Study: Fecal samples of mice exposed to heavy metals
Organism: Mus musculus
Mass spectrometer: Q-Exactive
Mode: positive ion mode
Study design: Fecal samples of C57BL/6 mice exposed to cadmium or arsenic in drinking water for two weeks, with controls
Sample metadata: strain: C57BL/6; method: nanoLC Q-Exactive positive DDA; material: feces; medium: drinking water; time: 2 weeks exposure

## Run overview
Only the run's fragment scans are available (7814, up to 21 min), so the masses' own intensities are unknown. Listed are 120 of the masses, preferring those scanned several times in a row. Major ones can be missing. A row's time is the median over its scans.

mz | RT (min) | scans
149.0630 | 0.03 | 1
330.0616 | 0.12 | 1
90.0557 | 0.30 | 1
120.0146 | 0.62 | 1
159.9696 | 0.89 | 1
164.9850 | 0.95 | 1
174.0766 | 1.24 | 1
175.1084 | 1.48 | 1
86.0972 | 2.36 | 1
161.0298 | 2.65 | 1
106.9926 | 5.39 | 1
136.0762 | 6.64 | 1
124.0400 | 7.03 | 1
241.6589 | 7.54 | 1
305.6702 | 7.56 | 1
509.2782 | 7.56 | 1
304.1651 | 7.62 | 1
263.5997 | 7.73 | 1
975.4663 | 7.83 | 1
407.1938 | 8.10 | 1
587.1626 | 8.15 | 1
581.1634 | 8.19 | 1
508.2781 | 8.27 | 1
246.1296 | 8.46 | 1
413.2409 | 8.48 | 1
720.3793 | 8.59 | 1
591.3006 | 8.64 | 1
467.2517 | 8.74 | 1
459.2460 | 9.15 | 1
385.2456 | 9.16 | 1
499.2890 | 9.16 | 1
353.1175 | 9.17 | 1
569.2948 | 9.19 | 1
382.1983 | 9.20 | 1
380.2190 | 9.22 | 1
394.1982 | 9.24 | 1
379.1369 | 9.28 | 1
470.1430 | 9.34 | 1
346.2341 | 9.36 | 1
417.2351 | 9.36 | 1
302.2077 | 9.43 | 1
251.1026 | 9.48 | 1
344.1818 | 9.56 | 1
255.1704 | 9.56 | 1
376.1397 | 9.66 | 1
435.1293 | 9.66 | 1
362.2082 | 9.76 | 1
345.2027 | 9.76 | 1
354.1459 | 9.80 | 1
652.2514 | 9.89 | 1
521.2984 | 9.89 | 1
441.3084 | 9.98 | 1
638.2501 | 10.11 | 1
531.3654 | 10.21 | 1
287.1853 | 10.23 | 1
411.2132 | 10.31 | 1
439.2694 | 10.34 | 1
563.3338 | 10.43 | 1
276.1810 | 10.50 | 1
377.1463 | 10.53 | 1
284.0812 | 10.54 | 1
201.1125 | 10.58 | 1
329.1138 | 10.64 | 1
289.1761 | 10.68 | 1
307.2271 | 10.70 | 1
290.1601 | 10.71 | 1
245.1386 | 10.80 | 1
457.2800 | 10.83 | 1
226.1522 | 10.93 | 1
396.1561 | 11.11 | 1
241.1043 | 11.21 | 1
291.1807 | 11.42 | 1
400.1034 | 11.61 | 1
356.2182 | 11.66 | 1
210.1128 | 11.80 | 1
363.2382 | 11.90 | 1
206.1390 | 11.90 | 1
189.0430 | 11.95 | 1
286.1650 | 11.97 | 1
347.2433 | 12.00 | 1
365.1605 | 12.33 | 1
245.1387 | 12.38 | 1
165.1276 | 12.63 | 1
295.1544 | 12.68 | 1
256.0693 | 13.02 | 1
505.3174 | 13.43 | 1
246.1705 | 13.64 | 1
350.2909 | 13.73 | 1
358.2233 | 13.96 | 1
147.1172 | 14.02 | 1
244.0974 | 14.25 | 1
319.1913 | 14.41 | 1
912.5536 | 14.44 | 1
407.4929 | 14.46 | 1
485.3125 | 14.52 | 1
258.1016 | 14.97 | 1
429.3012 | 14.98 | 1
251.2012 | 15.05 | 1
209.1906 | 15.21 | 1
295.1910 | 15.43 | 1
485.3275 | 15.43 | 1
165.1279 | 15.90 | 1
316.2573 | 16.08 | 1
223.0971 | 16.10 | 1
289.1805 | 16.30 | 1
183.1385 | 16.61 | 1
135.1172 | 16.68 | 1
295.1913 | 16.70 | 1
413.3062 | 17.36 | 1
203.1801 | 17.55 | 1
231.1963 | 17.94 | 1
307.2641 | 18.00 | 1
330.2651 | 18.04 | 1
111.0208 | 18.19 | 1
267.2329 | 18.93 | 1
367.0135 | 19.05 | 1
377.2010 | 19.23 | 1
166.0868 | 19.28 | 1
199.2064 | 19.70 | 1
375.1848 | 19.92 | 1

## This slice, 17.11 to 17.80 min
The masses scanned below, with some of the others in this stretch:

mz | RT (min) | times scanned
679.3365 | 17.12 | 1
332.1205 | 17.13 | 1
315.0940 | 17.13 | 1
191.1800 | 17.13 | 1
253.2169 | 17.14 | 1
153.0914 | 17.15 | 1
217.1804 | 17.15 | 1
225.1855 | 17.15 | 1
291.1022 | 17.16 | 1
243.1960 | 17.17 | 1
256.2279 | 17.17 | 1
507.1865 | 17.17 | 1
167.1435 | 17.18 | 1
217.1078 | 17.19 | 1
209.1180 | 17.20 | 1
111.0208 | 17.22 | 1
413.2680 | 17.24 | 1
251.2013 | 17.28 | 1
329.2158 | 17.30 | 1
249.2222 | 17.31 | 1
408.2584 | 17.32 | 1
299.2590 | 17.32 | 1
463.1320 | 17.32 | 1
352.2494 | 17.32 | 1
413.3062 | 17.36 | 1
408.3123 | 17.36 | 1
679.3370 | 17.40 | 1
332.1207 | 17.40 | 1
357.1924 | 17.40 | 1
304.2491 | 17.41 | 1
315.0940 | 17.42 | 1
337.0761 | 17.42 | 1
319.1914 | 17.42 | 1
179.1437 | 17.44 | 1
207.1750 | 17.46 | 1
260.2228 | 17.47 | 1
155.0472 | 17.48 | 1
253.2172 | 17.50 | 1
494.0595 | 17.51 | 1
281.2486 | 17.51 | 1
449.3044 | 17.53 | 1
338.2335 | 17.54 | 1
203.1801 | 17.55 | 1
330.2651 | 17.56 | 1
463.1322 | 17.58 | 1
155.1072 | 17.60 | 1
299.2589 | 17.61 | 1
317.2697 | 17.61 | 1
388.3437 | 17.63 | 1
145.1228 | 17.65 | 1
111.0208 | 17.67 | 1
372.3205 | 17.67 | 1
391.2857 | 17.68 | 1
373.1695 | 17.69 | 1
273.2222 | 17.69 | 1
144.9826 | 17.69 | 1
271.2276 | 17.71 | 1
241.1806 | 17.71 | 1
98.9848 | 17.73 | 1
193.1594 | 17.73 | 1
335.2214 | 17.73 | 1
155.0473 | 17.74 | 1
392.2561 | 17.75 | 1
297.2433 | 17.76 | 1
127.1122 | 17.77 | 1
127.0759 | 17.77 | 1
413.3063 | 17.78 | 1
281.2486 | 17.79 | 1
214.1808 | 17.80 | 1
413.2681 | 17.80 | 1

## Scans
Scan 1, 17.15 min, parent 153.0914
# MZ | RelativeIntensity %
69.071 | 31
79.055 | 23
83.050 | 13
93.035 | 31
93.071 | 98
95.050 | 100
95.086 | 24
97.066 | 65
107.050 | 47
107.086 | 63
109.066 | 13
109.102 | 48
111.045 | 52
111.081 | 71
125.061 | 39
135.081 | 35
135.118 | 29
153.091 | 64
The ion is C9H13O2+.
Peaks: m/z 69.071 C5H9+ loss of C4H4O2; m/z 79.055 C6H7+ loss of C3H6O2; m/z 83.050 C5H7O+ loss of C4H6O; m/z 93.035 C6H5O+ loss of C3H8O; m/z 93.071 C7H9+ loss of C2H4O2; m/z 95.050 C6H7O+ loss of C3H6O; m/z 95.086 C7H11+ loss of C2H2O2; m/z 97.066 C6H9O+ loss of C3H4O; m/z 107.050 C7H7O+ loss of C2H6O; m/z 107.086 C8H11+ loss of CH2O2; m/z 109.066 C7H9O+ loss of C2H4O; m/z 109.102 C8H13+ loss of CO2; m/z 111.045 C6H7O2+ loss of C3H6; m/z 111.081 C7H11O+ loss of C2H2O; m/z 125.061 C7H9O2+ loss of C2H4; m/z 135.081 C9H11O+ loss of H2O; m/z 153.091 precursor

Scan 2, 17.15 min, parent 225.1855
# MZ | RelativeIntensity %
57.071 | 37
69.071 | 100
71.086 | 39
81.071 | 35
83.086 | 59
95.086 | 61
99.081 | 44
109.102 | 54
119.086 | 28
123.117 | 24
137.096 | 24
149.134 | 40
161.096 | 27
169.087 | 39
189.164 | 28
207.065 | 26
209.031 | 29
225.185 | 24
The ion is C14H25O2+.
Peaks: m/z 57.071 C4H9+; m/z 69.071 C5H9+; m/z 71.086 C5H11+; m/z 81.071 C6H9+; m/z 83.086 C6H11+; m/z 95.086 C7H11+; m/z 99.081 C6H11O+; m/z 109.102 C8H13+; m/z 119.086 C9H11+; m/z 123.117 C9H15+; m/z 137.096 C9H13O+ loss of C5H12O; m/z 149.134 C11H17+ loss of C3H8O2; m/z 189.164 C14H21+ loss of 2 H2O; m/z 225.185 precursor

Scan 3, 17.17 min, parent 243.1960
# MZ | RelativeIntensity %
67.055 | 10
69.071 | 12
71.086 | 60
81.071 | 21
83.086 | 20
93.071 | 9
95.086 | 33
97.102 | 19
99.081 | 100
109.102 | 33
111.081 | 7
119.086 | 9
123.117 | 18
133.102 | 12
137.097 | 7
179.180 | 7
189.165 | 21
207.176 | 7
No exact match. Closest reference: FA 18:2;O ([M+H]+ 297.2424), shifted by -54.0470 (-C4H6). That gives C14H26O3 ([M+H]+). The formula is firmer than the structure.
Peaks: m/z 67.055 C5H7+; m/z 69.071 C5H9+; m/z 71.086 C5H11+; m/z 81.071 C6H9+; m/z 83.086 C6H11+; m/z 93.071 C7H9+; m/z 95.086 C7H11+; m/z 97.102 C7H13+; m/z 99.081 C6H11O+; m/z 109.102 C8H13+; m/z 111.081 C7H11O+; m/z 119.086 C9H11+; m/z 123.117 C9H15+; m/z 133.102 C10H13+; m/z 179.180 C13H23+ loss of CH2O2 + H2O; m/z 189.165 C14H21+ loss of 3 H2O; m/z 207.176 C14H23O+ loss of 2 H2O

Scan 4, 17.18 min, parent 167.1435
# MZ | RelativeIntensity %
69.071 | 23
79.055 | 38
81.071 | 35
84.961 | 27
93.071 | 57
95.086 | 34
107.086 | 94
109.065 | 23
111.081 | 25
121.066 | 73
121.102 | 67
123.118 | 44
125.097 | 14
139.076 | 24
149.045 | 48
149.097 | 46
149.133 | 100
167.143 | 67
The ion is C11H19O+.
Peaks: m/z 69.071 C5H9+ loss of C6H10O; m/z 79.055 C6H7+ loss of C5H12O; m/z 81.071 C6H9+ loss of C5H10O; m/z 93.071 C7H9+ loss of C4H10O; m/z 95.086 C7H11+ loss of C4H8O; m/z 107.086 C8H11+ loss of C3H8O; m/z 109.065 C7H9O+ loss of C4H10; m/z 111.081 C7H11O+ loss of C4H8; m/z 121.102 C9H13+ loss of C2H6O; m/z 123.118 C9H15+ loss of C2H4O; m/z 125.097 C8H13O+ loss of C3H6; m/z 149.133 C11H17+ loss of H2O; m/z 167.143 precursor

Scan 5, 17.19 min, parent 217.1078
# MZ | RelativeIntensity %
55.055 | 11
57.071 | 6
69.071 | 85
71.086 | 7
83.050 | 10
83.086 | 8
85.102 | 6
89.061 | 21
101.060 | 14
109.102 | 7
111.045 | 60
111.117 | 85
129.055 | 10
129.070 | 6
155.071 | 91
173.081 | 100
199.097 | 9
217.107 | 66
The ion is C10H17O5+.
Peaks: m/z 55.055 C4H7+; m/z 57.071 C4H9+; m/z 69.071 C5H9+; m/z 71.086 C5H11+; m/z 83.050 C5H7O+; m/z 83.086 C6H11+; m/z 85.102 C6H13+; m/z 89.061 C4H9O2+; m/z 101.060 C5H9O2+; m/z 109.102 C8H13+; m/z 111.045 C6H7O2+; m/z 111.117 C8H15+; m/z 129.055 C6H9O3+ loss of C4H8O2; m/z 155.071 C8H11O3+ loss of C2H6O2; m/z 173.081 C8H13O4+ loss of C2H4O; m/z 199.097 C10H15O4+ loss of H2O; m/z 217.107 precursor

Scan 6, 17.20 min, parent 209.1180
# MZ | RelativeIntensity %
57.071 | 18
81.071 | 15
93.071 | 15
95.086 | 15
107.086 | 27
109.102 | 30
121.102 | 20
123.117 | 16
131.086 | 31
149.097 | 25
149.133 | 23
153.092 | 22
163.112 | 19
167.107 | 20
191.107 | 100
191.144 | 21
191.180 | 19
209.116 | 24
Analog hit: 5-(6-Methyl-6-hydroxyheptyl)furan-2(5H)-one | CC(C)(O)CCCCCC1C=CC(=O)O1 | [M+H-H2O]+ | delta +13.9793 | +O -H2. That gives C12H17O3+. The link is tentative.
Peaks: m/z 57.071 C4H9+; m/z 81.071 C6H9+; m/z 93.071 C7H9+; m/z 95.086 C7H11+; m/z 107.086 C8H11+; m/z 109.102 C8H13+; m/z 121.102 C9H13+ loss of C3H4O3; m/z 123.117 C9H15+ loss of C3H2O3; m/z 131.086 C10H11+ loss of C2H6O3; m/z 149.097 C10H13O+ loss of C2H4O2; m/z 153.092 C9H13O2+ loss of C3H4O; m/z 163.112 C11H15O+ loss of CH2O2; m/z 191.107 C12H15O2+ loss of H2O; m/z 209.116 precursor

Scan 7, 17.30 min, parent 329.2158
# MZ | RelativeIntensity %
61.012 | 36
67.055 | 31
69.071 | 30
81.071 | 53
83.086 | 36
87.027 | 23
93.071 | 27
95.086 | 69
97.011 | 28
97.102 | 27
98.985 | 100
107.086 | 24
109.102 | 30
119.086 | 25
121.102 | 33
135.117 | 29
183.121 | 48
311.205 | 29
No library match. Formula: undetermined. Losses from the precursor: H2O to 311.205. Low-mass fragments fit 135.117 C10H15+, 121.102 C9H13+, 119.086 C9H11+, 109.102 C8H13+, 107.086 C8H11+, 97.102 C7H13+, 95.086 C7H11+, 93.071 C7H9+, 83.086 C6H11+, 81.071 C6H9+, 69.071 C5H9+, 67.055 C5H7+.

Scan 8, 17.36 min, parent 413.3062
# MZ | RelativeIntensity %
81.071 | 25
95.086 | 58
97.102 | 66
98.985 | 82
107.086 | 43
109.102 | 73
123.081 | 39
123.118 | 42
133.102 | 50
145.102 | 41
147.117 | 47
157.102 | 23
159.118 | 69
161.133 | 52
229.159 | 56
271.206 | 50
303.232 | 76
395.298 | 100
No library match. Formula: undetermined. Losses from the precursor: H2O to 395.298. Low-mass fragments fit 161.133 C12H17+, 159.118 C12H15+, 157.102 C12H13+, 147.117 C11H15+, 145.102 C11H13+, 133.102 C10H13+, 123.118 C9H15+, 109.102 C8H13+, 107.086 C8H11+, 97.102 C7H13+, 95.086 C7H11+, 81.071 C6H9+.

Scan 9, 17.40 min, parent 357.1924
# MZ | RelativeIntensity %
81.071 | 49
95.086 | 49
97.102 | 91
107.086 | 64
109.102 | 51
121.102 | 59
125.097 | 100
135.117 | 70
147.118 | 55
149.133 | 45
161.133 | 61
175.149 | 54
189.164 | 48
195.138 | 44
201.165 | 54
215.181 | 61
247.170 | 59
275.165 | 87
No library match. Candidate ion formulas, none certain: C19H25N4O3+, score 0.24. Low-mass fragments fit 161.133 C12H17+, 149.133 C11H17+, 147.118 C11H15+, 135.117 C10H15+, 125.097 C8H13O+, 121.102 C9H13+, 109.102 C8H13+, 107.086 C8H11+, 97.102 C7H13+, 95.086 C7H11+, 81.071 C6H9+.

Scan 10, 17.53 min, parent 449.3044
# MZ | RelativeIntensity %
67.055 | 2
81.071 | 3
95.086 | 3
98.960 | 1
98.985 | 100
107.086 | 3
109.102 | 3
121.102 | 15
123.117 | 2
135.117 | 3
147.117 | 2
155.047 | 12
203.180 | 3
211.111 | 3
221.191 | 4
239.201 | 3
Best ion formula, uncertain: C23H46O6P+.
Peaks: m/z 98.985 H4O4P+; m/z 121.102 C9H13+; m/z 155.047 C4H12O4P+; m/z 221.191 C15H25O+

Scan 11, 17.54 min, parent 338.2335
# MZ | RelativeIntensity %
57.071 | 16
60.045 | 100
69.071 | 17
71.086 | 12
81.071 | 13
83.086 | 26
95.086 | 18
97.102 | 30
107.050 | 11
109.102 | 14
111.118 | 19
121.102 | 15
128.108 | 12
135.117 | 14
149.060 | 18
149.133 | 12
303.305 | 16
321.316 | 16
The ion is C19H32NO4+.
Peaks: m/z 57.071 C4H9+; m/z 69.071 C5H9+; m/z 71.086 C5H11+; m/z 81.071 C6H9+; m/z 83.086 C6H11+; m/z 95.086 C7H11+; m/z 97.102 C7H13+; m/z 107.050 C7H7O+; m/z 109.102 C8H13+; m/z 111.118 C8H15+; m/z 121.102 C9H13+; m/z 135.117 C10H15+; m/z 149.060 C9H9O2+; m/z 149.133 C11H17+

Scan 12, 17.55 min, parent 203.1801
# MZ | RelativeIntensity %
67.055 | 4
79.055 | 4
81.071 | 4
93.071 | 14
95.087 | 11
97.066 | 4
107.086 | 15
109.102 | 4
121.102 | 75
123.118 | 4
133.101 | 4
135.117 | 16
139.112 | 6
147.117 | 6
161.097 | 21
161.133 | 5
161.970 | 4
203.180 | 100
Best ion formula, uncertain: C15H23+. The call may need more than this one scan.
Peaks: m/z 67.055 C5H7+; m/z 79.055 C6H7+; m/z 81.071 C6H9+; m/z 93.071 C7H9+; m/z 95.087 C7H11+; m/z 107.086 C8H11+ loss of C7H12; m/z 109.102 C8H13+ loss of C7H10; m/z 121.102 C9H13+ loss of C6H10; m/z 123.118 C9H15+ loss of C6H8; m/z 133.101 C10H13+ loss of C5H10; m/z 135.117 C10H15+ loss of C5H8; m/z 147.117 C11H15+ loss of C4H8; m/z 161.133 C12H17+ loss of C3H6; m/z 203.180 precursor

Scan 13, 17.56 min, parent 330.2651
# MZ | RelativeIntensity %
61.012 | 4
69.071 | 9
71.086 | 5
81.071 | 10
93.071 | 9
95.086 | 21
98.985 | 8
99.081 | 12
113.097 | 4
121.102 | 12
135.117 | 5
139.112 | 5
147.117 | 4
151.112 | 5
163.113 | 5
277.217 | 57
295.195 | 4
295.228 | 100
Tentatively CCCCCC1OC1CC1OC1CCCCCCCC(=O)O or a related isomer (C18H32O4, [M+NH4]+).
Chance of each structure for C18H32O4 [M+NH4]+: CCCCCC1OC1CC1OC1CCCCCCCC(=O)O (22%); not listed (78%)
Peaks: m/z 69.071 C5H9+; m/z 71.086 C5H11+; m/z 81.071 C6H9+; m/z 93.071 C7H9+; m/z 95.086 C7H11+; m/z 99.081 C6H11O+; m/z 113.097 C7H13O+; m/z 121.102 C9H13+; m/z 135.117 C10H15+; m/z 139.112 C9H15O+; m/z 151.112 C10H15O+; m/z 163.113 C11H15O+; m/z 277.217 C18H29O2+ loss of 2 H2O + NH3; m/z 295.228 C18H31O3+ loss of H2O + NH3

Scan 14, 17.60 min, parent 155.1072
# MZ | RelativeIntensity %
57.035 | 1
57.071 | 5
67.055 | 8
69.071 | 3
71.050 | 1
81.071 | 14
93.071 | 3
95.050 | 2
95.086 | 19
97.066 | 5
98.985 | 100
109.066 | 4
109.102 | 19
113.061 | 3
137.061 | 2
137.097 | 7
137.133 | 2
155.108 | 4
C9H15O2+; most likely C9H14O2 as [M+H]+. No structure assigned. Much of the strong signal is not assigned to this ion.

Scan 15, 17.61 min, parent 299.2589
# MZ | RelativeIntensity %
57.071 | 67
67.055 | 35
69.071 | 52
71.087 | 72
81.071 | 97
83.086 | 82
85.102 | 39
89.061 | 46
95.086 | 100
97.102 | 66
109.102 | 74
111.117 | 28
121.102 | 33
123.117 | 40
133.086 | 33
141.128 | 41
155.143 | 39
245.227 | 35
C18H35O3+; most likely C18H34O3 as [M+H]+. No structure assigned.
Peaks: m/z 57.071 C4H9+; m/z 67.055 C5H7+; m/z 69.071 C5H9+; m/z 71.087 C5H11+; m/z 81.071 C6H9+; m/z 83.086 C6H11+; m/z 85.102 C6H13+; m/z 95.086 C7H11+; m/z 97.102 C7H13+; m/z 109.102 C8H13+; m/z 111.117 C8H15+; m/z 121.102 C9H13+; m/z 123.117 C9H15+; m/z 141.128 C9H17O+; m/z 155.143 C10H19O+; m/z 245.227 C18H29+ loss of 3 H2O

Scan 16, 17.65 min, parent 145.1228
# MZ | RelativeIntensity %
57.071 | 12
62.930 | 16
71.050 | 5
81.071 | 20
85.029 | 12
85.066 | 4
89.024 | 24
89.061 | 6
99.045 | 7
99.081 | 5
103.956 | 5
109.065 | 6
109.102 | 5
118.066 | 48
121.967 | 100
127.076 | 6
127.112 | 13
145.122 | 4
C8H17O2+; most likely C8H16O2 as [M+H]+. No structure assigned. Much of the strong signal is not assigned to this ion.

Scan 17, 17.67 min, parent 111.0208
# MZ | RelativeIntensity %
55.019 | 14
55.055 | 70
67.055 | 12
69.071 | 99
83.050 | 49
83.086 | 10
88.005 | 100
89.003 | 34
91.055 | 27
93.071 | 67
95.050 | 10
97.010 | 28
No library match. Formula: undetermined. Low-mass fragments fit 55.019 C3H3O+.

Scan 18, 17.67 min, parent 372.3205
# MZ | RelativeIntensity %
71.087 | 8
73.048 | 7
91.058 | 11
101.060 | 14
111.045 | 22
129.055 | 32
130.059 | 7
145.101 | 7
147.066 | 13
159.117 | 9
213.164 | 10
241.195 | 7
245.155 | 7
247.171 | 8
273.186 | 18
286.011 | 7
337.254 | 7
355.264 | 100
The ion is C22H43O4+. What was isolated is the M+1 isotope of that ion.

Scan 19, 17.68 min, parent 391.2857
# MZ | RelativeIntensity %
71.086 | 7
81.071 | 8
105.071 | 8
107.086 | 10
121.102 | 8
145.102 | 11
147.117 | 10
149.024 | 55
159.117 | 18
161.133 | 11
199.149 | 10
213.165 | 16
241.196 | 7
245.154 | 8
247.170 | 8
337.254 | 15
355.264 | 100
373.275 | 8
[M+H]+ of C24H38O4; probably 12-Ketolithocholic acid, CC(CCC(=O)O)C1CCC2C3CCC4CC(O)CCC4(C)C3CC(=O)C12C or a near isomer. Class: Steroids and steroid derivatives.
Chance of each structure for C24H38O4 [M+H]+: 12-Ketolithocholic acid, CC(CCC(=O)O)C1CCC2C3CCC4CC(O)CCC4(C)C3CC(=O)C12C (28%); 3beta-Hydroxy-11-oxo-5beta-cholan-24-oic Acid, CC(CCC(=O)O)C1CCC2C3CCC4CC(O)CCC4(C)C3C(=O)CC12C (12%); 3alpha,7beta-Dihydroxy-5beta-chol-22-en-24-oic Acid, CC(C=CC(=O)O)C1CCC2C3C(O)CC4CC(O)CCC4(C)C3CCC12C (6%); 7beta-Hydroxy-12-oxo-5beta-cholan-24-oic Acid, CC(CCC(=O)O)C1CCC2C3C(O)CC4CCCCC4(C)C3CC(=O)C12C (5%); not listed (49%)
Peaks: m/z 71.086 C5H11+; m/z 81.071 C6H9+; m/z 105.071 C8H9+; m/z 107.086 C8H11+; m/z 121.102 C9H13+; m/z 145.102 C11H13+; m/z 147.117 C11H15+; m/z 149.024 C8H5O3+; m/z 159.117 C12H15+; m/z 161.133 C12H17+; m/z 199.149 C15H19+; m/z 213.165 C16H21+; m/z 241.196 C18H25+; m/z 245.154 C16H21O2+; m/z 247.170 C16H23O2+; m/z 337.254 C24H33O+ loss of 3 H2O; m/z 355.264 C24H35O2+ loss of 2 H2O; m/z 373.275 C24H37O3+ loss of H2O

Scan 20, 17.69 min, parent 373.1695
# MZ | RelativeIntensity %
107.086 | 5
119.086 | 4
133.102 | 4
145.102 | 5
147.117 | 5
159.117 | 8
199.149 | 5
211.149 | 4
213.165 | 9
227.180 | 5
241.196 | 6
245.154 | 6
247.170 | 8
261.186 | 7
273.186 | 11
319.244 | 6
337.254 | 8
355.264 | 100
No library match. Formula: undetermined. Low-mass fragments fit 159.117 C12H15+, 147.117 C11H15+.

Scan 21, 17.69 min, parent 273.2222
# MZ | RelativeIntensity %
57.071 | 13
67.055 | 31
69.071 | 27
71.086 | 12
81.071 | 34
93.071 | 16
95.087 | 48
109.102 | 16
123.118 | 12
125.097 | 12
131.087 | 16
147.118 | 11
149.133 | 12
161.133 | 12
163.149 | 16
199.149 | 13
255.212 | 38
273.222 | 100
The ion is C19H29O+.
Peaks: m/z 57.071 C4H9+; m/z 67.055 C5H7+; m/z 69.071 C5H9+; m/z 71.086 C5H11+; m/z 81.071 C6H9+; m/z 93.071 C7H9+; m/z 95.087 C7H11+; m/z 109.102 C8H13+; m/z 123.118 C9H15+; m/z 125.097 C8H13O+; m/z 131.087 C10H11+; m/z 147.118 C11H15+; m/z 149.133 C11H17+; m/z 161.133 C12H17+; m/z 163.149 C12H19+; m/z 199.149 C15H19+ loss of C4H10O; m/z 255.212 C19H27+ loss of H2O; m/z 273.222 precursor

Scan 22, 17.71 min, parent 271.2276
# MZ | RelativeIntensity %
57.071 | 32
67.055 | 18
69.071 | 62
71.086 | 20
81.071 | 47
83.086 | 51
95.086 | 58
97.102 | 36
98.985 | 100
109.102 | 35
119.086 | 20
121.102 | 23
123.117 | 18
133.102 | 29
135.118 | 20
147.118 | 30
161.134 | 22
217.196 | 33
Best ion formula, uncertain: C16H31O3+.
Peaks: m/z 57.071 C4H9+; m/z 67.055 C5H7+; m/z 69.071 C5H9+; m/z 71.086 C5H11+; m/z 81.071 C6H9+; m/z 83.086 C6H11+; m/z 95.086 C7H11+; m/z 97.102 C7H13+; m/z 109.102 C8H13+; m/z 119.086 C9H11+; m/z 121.102 C9H13+; m/z 123.117 C9H15+; m/z 133.102 C10H13+; m/z 135.118 C10H15+; m/z 147.118 C11H15+; m/z 217.196 C16H25+ loss of 3 H2O

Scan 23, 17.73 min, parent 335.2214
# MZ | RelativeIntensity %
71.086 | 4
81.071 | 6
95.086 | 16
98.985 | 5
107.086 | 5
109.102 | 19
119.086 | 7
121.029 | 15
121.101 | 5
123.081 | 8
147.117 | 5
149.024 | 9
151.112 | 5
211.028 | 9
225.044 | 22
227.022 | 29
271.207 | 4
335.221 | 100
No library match. Formula: undetermined. Losses from the precursor: CH2O2 + H2O to 271.207. Low-mass fragments fit 147.117 C11H15+, 121.101 C9H13+, 119.086 C9H11+, 109.102 C8H13+, 107.086 C8H11+, 95.086 C7H11+, 81.071 C6H9+, 71.086 C5H11+.

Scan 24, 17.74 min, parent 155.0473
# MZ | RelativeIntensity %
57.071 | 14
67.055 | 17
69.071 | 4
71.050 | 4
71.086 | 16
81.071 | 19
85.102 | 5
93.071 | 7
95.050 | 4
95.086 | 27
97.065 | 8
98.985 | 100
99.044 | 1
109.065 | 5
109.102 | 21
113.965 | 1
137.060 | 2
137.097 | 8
[M+H]+ of C4H11O4P; best candidate, uncertain: Diethyl hydrogen phosphate, CCOP(=O)(O)OCC. The call may need more than this one scan.
Chance of each structure for C4H11O4P [M+H]+: Diethyl hydrogen phosphate, CCOP(=O)(O)OCC (63%); not listed (37%)
Peaks: m/z 57.071 C4H9+ loss of H3PO4; m/z 71.050 C4H7O+; m/z 98.985 H4O4P+ loss of C4H8

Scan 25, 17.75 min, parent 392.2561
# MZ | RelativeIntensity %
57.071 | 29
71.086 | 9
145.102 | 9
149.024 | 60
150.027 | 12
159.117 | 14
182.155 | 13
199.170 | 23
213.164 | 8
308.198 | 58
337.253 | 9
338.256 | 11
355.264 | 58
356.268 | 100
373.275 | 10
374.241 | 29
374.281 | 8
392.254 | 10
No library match. Formula: undetermined. Low-mass fragments fit 159.117 C12H15+, 145.102 C11H13+, 71.086 C5H11+, 57.071 C4H9+.

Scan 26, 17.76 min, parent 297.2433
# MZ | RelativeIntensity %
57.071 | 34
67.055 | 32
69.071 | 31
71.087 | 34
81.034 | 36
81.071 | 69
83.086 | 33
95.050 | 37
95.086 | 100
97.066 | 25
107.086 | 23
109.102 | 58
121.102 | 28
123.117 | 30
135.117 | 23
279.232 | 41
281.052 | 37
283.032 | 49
Tentatively the lipid FA 18:1;O2 (C18H34O4, [M+H-H2O]+).
Peaks: m/z 57.071 C4H9+; m/z 67.055 C5H7+; m/z 69.071 C5H9+; m/z 71.087 C5H11+; m/z 81.034 C5H5O+; m/z 81.071 C6H9+; m/z 83.086 C6H11+; m/z 95.050 C6H7O+; m/z 95.086 C7H11+; m/z 97.066 C6H9O+; m/z 107.086 C8H11+; m/z 109.102 C8H13+; m/z 121.102 C9H13+; m/z 123.117 C9H15+; m/z 135.117 C10H15+; m/z 279.232 C18H31O2+ loss of H2O

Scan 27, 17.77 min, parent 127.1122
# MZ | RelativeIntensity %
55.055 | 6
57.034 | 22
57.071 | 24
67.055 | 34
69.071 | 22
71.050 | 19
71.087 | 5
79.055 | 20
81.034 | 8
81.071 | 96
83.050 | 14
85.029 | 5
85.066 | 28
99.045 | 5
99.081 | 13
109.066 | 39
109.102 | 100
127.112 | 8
C8H15O+; most likely C8H14O as [M+H]+. No structure assigned.
Peaks: m/z 55.055 C4H7+ loss of C4H8O; m/z 57.034 C3H5O+ loss of C5H10; m/z 57.071 C4H9+ loss of C4H6O; m/z 67.055 C5H7+ loss of C3H8O; m/z 69.071 C5H9+ loss of C3H6O; m/z 71.050 C4H7O+ loss of C4H8; m/z 71.087 C5H11+ loss of C3H4O; m/z 79.055 C6H7+; m/z 81.071 C6H9+ loss of C2H6O; m/z 83.050 C5H7O+ loss of C3H8; m/z 85.066 C5H9O+ loss of C3H6; m/z 99.081 C6H11O+ loss of C2H4; m/z 109.102 C8H13+ loss of H2O; m/z 127.112 precursor

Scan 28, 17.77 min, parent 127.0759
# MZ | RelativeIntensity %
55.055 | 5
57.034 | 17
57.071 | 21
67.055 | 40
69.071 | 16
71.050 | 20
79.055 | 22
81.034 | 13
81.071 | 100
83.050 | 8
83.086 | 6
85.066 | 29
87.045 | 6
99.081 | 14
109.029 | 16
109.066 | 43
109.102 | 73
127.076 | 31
C7H11O2+; most likely C7H10O2 as [M+H]+. No structure assigned.
Peaks: m/z 55.055 C4H7+ loss of C3H4O2; m/z 57.034 C3H5O+ loss of C4H6O; m/z 57.071 C4H9+ loss of C3H2O2; m/z 67.055 C5H7+ loss of C2H4O2; m/z 69.071 C5H9+ loss of C2H2O2; m/z 71.050 C4H7O+ loss of C3H4O; m/z 79.055 C6H7+ loss of CH4O2; m/z 81.034 C5H5O+ loss of C2H6O; m/z 81.071 C6H9+ loss of CH2O2; m/z 83.050 C5H7O+ loss of C2H4O; m/z 83.086 C6H11+ loss of CO2; m/z 85.066 C5H9O+ loss of C2H2O; m/z 87.045 C4H7O2+ loss of C3H4; m/z 99.081 C6H11O+ loss of CO; m/z 109.066 C7H9O+ loss of H2O; m/z 127.076 precursor

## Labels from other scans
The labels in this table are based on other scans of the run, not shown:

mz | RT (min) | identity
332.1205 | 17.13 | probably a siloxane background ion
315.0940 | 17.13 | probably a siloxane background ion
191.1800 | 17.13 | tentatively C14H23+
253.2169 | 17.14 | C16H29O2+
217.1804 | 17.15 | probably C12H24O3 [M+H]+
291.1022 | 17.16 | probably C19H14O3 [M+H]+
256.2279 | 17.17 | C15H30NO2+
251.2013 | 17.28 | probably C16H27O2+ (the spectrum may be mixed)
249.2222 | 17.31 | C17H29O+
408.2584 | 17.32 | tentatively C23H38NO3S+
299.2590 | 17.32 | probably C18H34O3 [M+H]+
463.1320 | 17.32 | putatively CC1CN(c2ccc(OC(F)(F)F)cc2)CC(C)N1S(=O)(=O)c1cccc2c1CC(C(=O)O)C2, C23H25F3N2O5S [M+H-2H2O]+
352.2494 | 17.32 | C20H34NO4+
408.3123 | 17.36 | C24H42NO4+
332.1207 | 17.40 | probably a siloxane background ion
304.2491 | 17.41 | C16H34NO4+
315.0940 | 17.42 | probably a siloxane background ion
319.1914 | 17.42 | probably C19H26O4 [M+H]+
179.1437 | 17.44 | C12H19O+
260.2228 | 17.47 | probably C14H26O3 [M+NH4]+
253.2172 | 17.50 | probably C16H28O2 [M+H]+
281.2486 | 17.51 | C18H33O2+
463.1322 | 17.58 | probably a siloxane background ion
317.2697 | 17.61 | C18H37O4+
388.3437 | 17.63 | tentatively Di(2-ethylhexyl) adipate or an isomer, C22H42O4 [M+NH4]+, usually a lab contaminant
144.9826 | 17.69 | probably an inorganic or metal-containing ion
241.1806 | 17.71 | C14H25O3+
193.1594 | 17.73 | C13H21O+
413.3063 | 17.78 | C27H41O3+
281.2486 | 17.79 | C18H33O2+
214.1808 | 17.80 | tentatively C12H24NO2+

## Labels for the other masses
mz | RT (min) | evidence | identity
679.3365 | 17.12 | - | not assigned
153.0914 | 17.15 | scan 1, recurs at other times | C9H13O2+ (perhaps background, or a peak's tail)
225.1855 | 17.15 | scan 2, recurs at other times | C14H25O2+ (perhaps background, or a peak's tail)
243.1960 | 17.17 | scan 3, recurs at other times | probably C14H26O3 [M+H]+ (perhaps background, or a peak's tail)
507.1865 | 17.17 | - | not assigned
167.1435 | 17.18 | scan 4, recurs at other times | C11H19O+ (perhaps background, or a peak's tail)
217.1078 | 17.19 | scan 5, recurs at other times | C10H17O5+ (perhaps background, or a peak's tail)
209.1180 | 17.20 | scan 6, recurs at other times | C12H17O3+ (perhaps background, or a peak's tail)
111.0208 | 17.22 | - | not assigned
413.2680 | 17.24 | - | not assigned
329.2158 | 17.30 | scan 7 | not assigned
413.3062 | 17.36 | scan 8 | not assigned
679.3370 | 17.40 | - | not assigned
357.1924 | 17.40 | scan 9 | not assigned
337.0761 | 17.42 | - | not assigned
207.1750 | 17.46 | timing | probably [M+H-2H2O]+ of the molecule that gives 260.2228 (C14H26O3)
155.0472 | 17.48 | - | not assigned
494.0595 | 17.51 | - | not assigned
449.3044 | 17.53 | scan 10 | tentatively C23H46O6P+
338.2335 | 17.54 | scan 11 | C19H32NO4+
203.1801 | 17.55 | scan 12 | tentatively C15H23+
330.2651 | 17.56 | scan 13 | tentatively CCCCCC1OC1CC1OC1CCCCCCCC(=O)O or an isomer, C18H32O4 [M+NH4]+
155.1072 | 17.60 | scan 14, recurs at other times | probably C9H14O2 [M+H]+ (the spectrum may be mixed) (perhaps background, or a peak's tail)
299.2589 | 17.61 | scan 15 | probably C18H34O3 [M+H]+
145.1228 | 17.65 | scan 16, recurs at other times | probably C8H16O2 [M+H]+ (the spectrum may be mixed) (perhaps background, or a peak's tail)
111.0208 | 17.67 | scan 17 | not assigned
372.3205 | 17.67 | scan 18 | perhaps an isotope peak of C22H43O4+
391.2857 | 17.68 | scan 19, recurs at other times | likely 12-Ketolithocholic acid or an isomer, C24H38O4 [M+H]+ (perhaps background, or a peak's tail)
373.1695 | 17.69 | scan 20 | not assigned
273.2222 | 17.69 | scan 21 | C19H29O+
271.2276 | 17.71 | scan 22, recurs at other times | tentatively C16H31O3+ (perhaps background, or a peak's tail)
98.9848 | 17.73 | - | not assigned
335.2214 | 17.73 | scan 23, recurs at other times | not assigned (perhaps background, or a peak's tail)
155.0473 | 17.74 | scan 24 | tentatively Diethyl hydrogen phosphate, C4H11O4P [M+H]+, usually a lab contaminant
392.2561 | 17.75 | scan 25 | not assigned
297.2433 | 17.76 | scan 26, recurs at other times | tentatively FA 18:1;O2, C18H34O4 [M+H-H2O]+ (perhaps background, or a peak's tail)
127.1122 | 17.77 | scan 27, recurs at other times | probably C8H14O [M+H]+ (perhaps background, or a peak's tail)
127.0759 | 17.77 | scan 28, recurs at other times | probably C7H10O2 [M+H]+ (perhaps background, or a peak's tail)
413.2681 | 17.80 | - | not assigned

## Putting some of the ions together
- At 17.47 min, 2 masses probably come from one molecule, C14H26O3: 260.2228 [M+NH4]+ and 207.1750 [M+H-2H2O]+.